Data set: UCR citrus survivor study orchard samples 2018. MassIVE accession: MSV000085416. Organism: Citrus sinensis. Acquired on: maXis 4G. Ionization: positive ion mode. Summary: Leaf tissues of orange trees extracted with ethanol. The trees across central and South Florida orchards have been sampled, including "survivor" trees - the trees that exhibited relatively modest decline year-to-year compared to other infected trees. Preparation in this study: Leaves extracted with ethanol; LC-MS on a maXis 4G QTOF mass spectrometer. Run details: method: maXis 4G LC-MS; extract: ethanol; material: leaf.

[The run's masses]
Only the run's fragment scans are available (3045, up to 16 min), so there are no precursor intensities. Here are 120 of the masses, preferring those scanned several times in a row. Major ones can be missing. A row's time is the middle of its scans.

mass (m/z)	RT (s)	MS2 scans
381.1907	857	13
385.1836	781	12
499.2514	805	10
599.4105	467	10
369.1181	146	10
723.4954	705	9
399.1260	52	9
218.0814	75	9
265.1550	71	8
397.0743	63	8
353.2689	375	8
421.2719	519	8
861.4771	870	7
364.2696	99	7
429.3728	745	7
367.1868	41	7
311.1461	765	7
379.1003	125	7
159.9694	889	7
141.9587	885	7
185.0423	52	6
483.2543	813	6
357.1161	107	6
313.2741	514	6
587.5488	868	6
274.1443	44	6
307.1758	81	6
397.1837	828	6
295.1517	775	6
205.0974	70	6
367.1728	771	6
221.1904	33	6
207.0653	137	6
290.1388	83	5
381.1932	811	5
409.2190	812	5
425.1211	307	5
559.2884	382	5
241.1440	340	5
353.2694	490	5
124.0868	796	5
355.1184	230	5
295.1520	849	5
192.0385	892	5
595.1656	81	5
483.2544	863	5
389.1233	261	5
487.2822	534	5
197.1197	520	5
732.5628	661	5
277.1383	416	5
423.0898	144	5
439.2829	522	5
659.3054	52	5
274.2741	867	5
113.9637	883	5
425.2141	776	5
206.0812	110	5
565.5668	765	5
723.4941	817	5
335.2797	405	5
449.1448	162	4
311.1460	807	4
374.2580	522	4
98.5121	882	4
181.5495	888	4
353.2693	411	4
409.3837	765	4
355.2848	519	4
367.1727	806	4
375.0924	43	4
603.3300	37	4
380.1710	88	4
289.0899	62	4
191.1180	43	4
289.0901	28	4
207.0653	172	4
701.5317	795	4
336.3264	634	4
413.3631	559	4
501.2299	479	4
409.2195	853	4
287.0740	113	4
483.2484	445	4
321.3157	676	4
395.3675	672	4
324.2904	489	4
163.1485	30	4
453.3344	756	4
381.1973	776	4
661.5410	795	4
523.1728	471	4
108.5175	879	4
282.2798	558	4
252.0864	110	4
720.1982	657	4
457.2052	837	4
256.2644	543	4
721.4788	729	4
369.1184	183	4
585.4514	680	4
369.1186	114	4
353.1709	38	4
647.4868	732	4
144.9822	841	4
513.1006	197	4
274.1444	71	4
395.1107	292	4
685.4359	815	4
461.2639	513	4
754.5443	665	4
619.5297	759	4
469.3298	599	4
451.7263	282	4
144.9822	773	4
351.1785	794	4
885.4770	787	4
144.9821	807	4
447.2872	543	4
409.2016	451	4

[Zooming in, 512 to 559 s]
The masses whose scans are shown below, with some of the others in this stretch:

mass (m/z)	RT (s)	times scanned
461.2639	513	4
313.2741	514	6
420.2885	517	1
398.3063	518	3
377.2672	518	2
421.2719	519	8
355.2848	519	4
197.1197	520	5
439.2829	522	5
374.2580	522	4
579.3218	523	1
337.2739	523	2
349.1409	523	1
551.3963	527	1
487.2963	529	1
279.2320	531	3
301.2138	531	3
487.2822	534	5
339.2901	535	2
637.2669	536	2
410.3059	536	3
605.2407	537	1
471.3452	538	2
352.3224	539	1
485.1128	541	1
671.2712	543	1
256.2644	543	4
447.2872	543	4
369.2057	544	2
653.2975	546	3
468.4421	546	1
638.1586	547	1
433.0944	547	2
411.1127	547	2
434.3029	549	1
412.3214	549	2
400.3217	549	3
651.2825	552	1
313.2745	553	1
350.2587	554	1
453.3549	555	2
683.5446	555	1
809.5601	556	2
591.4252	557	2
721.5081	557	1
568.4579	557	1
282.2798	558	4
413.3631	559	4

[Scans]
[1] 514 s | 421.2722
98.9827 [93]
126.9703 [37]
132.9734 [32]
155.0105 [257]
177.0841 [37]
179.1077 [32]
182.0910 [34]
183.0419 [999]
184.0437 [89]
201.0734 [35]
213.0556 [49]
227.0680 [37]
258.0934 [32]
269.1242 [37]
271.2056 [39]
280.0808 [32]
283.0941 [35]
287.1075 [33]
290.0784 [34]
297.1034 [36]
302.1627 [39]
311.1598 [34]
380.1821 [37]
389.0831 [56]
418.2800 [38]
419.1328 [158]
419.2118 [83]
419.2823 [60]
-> Tentative composition C21H42O6P+. This scan alone may not settle the call. (p = 0.78).
Annotated peaks:
  155.0105 C3H8O5P+
  183.0419 C5H12O5P+
Structure candidates for C21H41O6P [M+H]+, most likely first:
  CCCCCCCCCCCCCCCC(=O)OC=CCOP(=O)(O)OCC 0.15
  CCCCCCCC=CCCCCCCCCC1OCC(COP(=O)(O)O)O1 0.09
  CPA(18:0/0:0), CCCCCCCCCCCCCCCCCC(=O)OCC1COP(=O)(O)O1 0.08
  CCCCCCCCC=CCCCCCCCC1OCC(COP(=O)(O)O)O1 0.05
  something else 0.63

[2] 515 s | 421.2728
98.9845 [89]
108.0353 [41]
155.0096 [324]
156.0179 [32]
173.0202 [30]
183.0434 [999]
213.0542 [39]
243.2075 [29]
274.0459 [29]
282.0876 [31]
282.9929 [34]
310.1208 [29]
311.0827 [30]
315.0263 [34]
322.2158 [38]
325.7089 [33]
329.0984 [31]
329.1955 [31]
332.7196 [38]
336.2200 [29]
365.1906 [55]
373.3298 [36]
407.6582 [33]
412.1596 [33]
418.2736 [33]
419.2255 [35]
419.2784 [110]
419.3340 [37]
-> Tentative composition C21H42O6P+. This scan alone may not settle the call.

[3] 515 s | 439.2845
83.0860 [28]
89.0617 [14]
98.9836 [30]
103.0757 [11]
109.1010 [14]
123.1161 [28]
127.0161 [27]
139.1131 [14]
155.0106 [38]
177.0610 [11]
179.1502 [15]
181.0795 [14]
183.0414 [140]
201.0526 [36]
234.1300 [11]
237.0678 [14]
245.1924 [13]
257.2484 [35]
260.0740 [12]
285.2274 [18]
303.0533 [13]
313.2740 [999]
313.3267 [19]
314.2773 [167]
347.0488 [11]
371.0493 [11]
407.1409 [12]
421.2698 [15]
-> Tentatively CCCCCCCCCCCCCCCC(=O)OCC(O)COP(=O)(O)OCC or a related isomer (C21H43O7P, [M+H]+). (p = 0.65).
Annotated peaks:
  183.0414 C5H12O5P+
  313.2740 C19H37O3+

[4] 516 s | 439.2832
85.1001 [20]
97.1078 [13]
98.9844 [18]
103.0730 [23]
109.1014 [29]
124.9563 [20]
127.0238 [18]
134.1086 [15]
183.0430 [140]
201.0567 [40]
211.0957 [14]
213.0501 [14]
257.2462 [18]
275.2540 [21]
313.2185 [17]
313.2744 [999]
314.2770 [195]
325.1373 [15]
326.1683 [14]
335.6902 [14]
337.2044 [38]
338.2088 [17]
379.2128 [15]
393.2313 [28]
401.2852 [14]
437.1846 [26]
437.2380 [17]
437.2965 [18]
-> Tentative composition C21H44O7P+. Another ion of the same compound would help confirm this. (p = 0.66).
Annotated peaks:
  313.2744 C19H37O3+

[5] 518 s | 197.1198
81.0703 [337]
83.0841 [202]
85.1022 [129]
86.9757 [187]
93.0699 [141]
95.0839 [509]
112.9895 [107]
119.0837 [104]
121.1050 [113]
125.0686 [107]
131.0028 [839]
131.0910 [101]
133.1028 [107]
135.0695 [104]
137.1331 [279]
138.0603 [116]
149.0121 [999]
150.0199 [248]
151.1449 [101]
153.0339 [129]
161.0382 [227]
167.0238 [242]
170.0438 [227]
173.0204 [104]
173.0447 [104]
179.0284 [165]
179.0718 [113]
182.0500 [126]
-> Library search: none. Formula: undetermined. Mass differences fit CH2O2 + H2O to 133.1028.

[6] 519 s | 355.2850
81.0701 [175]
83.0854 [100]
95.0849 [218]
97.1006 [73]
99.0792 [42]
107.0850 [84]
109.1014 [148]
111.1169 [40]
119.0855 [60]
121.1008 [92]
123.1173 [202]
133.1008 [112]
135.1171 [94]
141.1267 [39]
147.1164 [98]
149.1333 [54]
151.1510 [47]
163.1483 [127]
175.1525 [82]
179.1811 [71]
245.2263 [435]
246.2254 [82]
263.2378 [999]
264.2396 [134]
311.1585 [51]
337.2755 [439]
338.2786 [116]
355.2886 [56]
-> Ion formula C21H39O4+; adduct and structure open.

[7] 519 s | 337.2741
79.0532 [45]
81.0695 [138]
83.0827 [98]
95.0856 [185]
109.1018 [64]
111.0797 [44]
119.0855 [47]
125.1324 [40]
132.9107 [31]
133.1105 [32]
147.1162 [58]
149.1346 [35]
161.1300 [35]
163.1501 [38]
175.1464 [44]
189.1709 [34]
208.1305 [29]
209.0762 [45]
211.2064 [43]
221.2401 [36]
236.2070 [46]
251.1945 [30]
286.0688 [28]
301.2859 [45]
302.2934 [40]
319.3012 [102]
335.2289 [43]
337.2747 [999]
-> Ion formula C21H37O3+; adduct and structure open.

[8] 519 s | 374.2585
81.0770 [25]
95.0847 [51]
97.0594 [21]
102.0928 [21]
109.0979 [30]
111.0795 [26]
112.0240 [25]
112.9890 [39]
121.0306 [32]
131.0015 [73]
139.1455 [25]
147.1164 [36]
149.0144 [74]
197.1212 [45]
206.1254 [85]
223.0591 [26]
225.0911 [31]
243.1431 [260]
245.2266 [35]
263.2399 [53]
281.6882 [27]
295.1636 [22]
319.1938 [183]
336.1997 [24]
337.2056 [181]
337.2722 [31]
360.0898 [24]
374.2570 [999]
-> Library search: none. Formula: undetermined. By mass alone: 147.1164 C11H15+.

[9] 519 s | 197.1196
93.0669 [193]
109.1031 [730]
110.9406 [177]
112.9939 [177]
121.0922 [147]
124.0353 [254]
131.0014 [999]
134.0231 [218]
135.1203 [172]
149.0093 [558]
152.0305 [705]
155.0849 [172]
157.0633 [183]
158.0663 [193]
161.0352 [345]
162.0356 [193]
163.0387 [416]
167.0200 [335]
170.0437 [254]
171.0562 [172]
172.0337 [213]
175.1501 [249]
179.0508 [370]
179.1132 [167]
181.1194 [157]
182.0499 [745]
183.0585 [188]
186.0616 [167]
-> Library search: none. Formula: undetermined. By mass alone: 155.0849 C12H11+.

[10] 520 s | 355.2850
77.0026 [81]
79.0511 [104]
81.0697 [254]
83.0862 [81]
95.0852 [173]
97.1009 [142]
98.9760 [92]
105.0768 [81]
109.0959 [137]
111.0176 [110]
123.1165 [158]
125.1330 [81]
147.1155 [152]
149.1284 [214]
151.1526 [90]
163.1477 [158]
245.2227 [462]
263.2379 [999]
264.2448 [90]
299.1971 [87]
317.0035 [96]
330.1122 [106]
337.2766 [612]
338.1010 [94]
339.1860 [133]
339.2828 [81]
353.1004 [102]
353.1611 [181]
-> Ion formula C21H39O4+; adduct and structure open.

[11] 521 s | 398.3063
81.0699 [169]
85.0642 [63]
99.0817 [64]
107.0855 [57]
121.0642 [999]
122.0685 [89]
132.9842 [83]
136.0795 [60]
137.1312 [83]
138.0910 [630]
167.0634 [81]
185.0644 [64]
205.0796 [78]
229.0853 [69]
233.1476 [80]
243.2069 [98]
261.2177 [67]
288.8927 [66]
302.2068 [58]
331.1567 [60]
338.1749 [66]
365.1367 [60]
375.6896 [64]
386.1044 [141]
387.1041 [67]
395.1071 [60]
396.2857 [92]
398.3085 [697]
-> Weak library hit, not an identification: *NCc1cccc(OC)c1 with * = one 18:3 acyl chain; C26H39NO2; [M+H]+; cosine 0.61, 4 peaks. Candidate ion formulas, none certain: C26H40NO2+ 0.30. By mass alone: 138.0910 C8H12NO+, 121.0642 C8H9O+, 107.0855 C8H11+, 81.0699 C6H9+.

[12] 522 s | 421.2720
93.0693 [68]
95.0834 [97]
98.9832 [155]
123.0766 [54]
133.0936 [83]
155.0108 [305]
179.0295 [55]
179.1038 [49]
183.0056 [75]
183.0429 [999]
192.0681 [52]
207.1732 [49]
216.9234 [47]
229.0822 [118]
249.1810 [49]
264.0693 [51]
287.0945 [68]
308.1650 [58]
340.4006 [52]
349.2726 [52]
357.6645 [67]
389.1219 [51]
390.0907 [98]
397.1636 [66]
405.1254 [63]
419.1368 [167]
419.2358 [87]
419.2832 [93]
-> Comes out with scan 3, and together they fit one molecule, C21H43O7P, as [M+H]+ there and [M+H-H2O]+ here. The ion is then C21H42O6P+.

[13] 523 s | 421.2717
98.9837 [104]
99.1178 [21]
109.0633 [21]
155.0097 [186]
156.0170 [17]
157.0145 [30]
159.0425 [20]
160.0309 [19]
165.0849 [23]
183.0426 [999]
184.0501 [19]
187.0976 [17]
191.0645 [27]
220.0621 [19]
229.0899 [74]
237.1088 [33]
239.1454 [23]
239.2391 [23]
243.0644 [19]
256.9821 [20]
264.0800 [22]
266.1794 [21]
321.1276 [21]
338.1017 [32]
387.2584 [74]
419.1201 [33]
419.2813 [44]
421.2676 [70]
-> Elutes with scan 3, and the two masses fit one molecule, C21H43O7P, as [M+H]+ there and [M+H-H2O]+ here. The ion is then C21H42O6P+.

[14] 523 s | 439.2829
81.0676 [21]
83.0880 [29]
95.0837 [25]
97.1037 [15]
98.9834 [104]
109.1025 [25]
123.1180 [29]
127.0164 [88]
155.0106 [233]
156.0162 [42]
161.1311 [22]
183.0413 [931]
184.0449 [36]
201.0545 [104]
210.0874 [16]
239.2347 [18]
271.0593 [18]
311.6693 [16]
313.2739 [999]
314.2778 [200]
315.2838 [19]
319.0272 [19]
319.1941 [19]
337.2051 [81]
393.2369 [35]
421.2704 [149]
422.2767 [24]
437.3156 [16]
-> Tentatively CCCCCCCCCCCCCCCC(=O)OCC(O)COP(=O)(O)OCC or a related isomer (C21H43O7P, [M+H]+). (p = 0.66). Class: Glycerophospholipids.
Annotated peaks:
  98.9834 H4O4P+
  155.0106 C3H8O5P+
  183.0413 C5H12O5P+
  313.2739 C19H37O3+
  421.2704 C21H42O6P+

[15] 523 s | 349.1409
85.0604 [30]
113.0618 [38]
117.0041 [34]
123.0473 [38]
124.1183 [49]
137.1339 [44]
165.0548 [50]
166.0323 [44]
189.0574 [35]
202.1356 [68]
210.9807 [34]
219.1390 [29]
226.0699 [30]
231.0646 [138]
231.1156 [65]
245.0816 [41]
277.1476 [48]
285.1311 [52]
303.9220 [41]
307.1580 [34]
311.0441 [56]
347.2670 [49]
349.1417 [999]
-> Ion formula C20H22NaO4+; adduct and structure open. Another ion of the same compound would help confirm this.

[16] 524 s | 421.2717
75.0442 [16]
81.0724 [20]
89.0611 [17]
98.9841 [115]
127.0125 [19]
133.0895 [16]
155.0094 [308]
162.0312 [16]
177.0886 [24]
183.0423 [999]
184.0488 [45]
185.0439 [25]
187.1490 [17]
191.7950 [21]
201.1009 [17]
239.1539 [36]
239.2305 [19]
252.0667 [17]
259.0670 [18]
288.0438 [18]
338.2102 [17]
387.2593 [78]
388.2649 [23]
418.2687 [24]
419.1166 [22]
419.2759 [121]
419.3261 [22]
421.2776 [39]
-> Comes out with scan 3, and together they fit one molecule, C21H43O7P, as [M+H]+ there and [M+H-H2O]+ here. The ion is then C21H42O6P+.
Annotated peaks:
  98.9841 H4O4P+
  155.0094 C3H8O5P+
  183.0423 C5H12O5P+
Structure candidates for C21H41O6P [M+H]+, most likely first:
  CCCCCCCCCCCCCCCC(=O)OC=CCOP(=O)(O)OCC 0.15
  CCCCCCCC=CCCCCCCCCC1OCC(COP(=O)(O)O)O1 0.09
  CPA(18:0/0:0), CCCCCCCCCCCCCCCCCC(=O)OCC1COP(=O)(O)O1 0.08
  CCCCCCCCC=CCCCCCCCC1OCC(COP(=O)(O)O)O1 0.05
  something else 0.63

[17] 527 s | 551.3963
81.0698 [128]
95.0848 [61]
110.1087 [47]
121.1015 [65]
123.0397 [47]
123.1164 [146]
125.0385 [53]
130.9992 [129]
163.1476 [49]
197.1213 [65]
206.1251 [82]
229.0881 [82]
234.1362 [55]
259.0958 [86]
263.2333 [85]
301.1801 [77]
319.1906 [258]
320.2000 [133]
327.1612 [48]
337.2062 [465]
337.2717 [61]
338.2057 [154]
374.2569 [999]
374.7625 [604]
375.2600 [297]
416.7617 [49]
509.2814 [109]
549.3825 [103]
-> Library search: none. Formula: undetermined. By mass alone: 123.1164 C9H15+, 121.1015 C9H13+, 81.0698 C6H9+.

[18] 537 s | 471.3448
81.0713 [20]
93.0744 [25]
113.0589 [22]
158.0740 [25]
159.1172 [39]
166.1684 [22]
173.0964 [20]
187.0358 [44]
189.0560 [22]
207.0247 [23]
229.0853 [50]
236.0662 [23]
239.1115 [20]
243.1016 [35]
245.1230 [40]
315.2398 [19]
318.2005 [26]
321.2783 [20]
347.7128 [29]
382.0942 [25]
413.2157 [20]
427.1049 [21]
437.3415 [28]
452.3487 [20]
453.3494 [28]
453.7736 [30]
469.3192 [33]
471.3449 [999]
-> Tentative composition C28H48NaO4+.

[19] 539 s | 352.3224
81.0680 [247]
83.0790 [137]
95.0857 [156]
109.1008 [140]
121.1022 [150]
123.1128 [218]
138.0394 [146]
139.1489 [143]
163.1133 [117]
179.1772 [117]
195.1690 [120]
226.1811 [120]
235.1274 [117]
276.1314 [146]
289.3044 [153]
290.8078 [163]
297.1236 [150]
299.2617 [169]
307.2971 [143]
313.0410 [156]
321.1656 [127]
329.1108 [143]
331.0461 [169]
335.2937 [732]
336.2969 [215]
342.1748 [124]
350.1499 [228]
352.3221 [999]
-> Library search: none. Formula: undetermined. By mass alone: 109.1008 C8H13+, 95.0857 C7H11+.

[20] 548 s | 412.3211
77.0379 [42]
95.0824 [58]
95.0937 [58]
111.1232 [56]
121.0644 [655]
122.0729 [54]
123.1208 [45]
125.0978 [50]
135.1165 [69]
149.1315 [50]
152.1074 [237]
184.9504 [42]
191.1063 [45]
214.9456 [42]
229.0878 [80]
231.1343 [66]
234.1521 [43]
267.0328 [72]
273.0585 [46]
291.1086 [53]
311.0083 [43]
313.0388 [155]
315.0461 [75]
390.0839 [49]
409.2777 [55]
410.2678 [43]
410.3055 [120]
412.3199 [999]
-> Ion formula C27H42NO2+; adduct and structure open. (p = 1.00).
Annotated peaks:
  77.0379 C6H5+
  121.0644 C8H9O+
  135.1165 C10H15+
  149.1315 C11H17+
  152.1074 C9H14NO+
  191.1063 C12H15O2+
  412.3199 precursor

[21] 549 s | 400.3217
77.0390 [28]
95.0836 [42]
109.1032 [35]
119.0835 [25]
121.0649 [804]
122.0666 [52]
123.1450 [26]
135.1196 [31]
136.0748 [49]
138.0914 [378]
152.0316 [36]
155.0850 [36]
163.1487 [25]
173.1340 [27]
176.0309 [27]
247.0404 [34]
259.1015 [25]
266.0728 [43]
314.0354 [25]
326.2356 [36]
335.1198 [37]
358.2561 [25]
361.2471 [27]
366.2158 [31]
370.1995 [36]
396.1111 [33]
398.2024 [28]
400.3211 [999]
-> Likely formula C26H41NO2 ([M+H]+, ion C26H42NO2+). (p = 0.91).
Annotated peaks:
  121.0649 C8H9O+
  136.0748 C8H10NO+
  138.0914 C8H12NO+
  155.0850 C12H11+
  400.3211 precursor

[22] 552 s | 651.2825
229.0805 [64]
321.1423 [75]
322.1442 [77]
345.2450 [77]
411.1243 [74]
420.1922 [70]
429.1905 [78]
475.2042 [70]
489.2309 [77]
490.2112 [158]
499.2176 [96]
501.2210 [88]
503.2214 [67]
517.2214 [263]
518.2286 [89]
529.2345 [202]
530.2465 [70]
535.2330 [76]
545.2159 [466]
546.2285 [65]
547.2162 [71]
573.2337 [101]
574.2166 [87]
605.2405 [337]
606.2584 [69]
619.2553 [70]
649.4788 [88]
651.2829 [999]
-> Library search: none. Formula: undetermined. Mass differences fit CH4O to 619.2553, C2H6O to 605.2405, C6H6 to 573.2337.

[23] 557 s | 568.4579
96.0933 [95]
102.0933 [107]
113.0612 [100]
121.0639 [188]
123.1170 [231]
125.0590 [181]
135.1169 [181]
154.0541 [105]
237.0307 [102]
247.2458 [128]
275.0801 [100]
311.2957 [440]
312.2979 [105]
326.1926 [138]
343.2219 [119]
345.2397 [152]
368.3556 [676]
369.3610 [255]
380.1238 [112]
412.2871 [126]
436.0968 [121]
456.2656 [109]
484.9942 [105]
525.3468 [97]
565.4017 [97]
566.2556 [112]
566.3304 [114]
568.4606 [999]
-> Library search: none. Formula: undetermined. By mass alone: 135.1169 C10H15+, 123.1170 C9H15+.

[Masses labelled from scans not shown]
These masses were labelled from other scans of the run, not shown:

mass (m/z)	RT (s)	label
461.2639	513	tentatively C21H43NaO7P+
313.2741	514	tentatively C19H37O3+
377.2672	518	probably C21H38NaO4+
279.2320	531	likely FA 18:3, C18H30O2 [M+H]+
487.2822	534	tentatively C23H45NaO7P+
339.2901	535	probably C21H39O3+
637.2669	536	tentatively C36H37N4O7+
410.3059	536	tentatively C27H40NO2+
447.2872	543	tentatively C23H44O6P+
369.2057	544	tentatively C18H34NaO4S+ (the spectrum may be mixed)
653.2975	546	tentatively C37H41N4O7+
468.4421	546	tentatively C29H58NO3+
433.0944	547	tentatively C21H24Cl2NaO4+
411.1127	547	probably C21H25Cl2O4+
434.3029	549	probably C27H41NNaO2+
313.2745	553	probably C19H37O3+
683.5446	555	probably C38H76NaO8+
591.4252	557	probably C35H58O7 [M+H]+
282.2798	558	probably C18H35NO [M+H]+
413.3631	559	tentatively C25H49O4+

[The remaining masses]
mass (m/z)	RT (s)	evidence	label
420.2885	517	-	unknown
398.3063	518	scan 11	unknown
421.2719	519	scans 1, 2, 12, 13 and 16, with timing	probably [M+H-H2O]+ of the molecule that gives 439.2829 (tentatively CCCCCCCCCCCCCCCC(=O)OCC(O)COP(=O)(O)OCC or an isomer)
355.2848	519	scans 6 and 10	probably C21H39O4+
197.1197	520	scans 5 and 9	unknown
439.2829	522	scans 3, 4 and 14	tentatively CCCCCCCCCCCCCCCC(=O)OCC(O)COP(=O)(O)OCC or an isomer, C21H43O7P [M+H]+
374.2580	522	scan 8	unknown
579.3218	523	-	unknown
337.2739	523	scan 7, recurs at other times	probably C21H37O3+ (perhaps background, or a peak's tail)
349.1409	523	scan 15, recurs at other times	probably C20H22NaO4+ (perhaps background, or a peak's tail)
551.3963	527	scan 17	unknown
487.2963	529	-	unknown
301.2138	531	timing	probably [M+Na]+ of the molecule that gives 279.2320 (likely FA 18:3)
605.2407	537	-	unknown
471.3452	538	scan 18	tentatively C28H48NaO4+
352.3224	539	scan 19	unknown
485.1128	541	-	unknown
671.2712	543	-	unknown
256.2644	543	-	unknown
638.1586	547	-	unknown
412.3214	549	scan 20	C27H42NO2+
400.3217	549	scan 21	probably C26H41NO2 [M+H]+
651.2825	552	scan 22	unknown
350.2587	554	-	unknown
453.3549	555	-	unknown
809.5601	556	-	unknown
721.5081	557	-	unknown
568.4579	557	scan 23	unknown

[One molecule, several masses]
- At 522 s, 2 masses probably come from one molecule, tentatively CCCCCCCCCCCCCCCC(=O)OCC(O)COP(=O)(O)OCC or an isomer (C21H43O7P): 439.2829 [M+H]+ and 421.2719 [M+H-H2O]+.
- At 531 s, 2 masses probably come from one molecule, likely FA 18:3 (C18H30O2): 279.2320 [M+H]+ and 301.2138 [M+Na]+.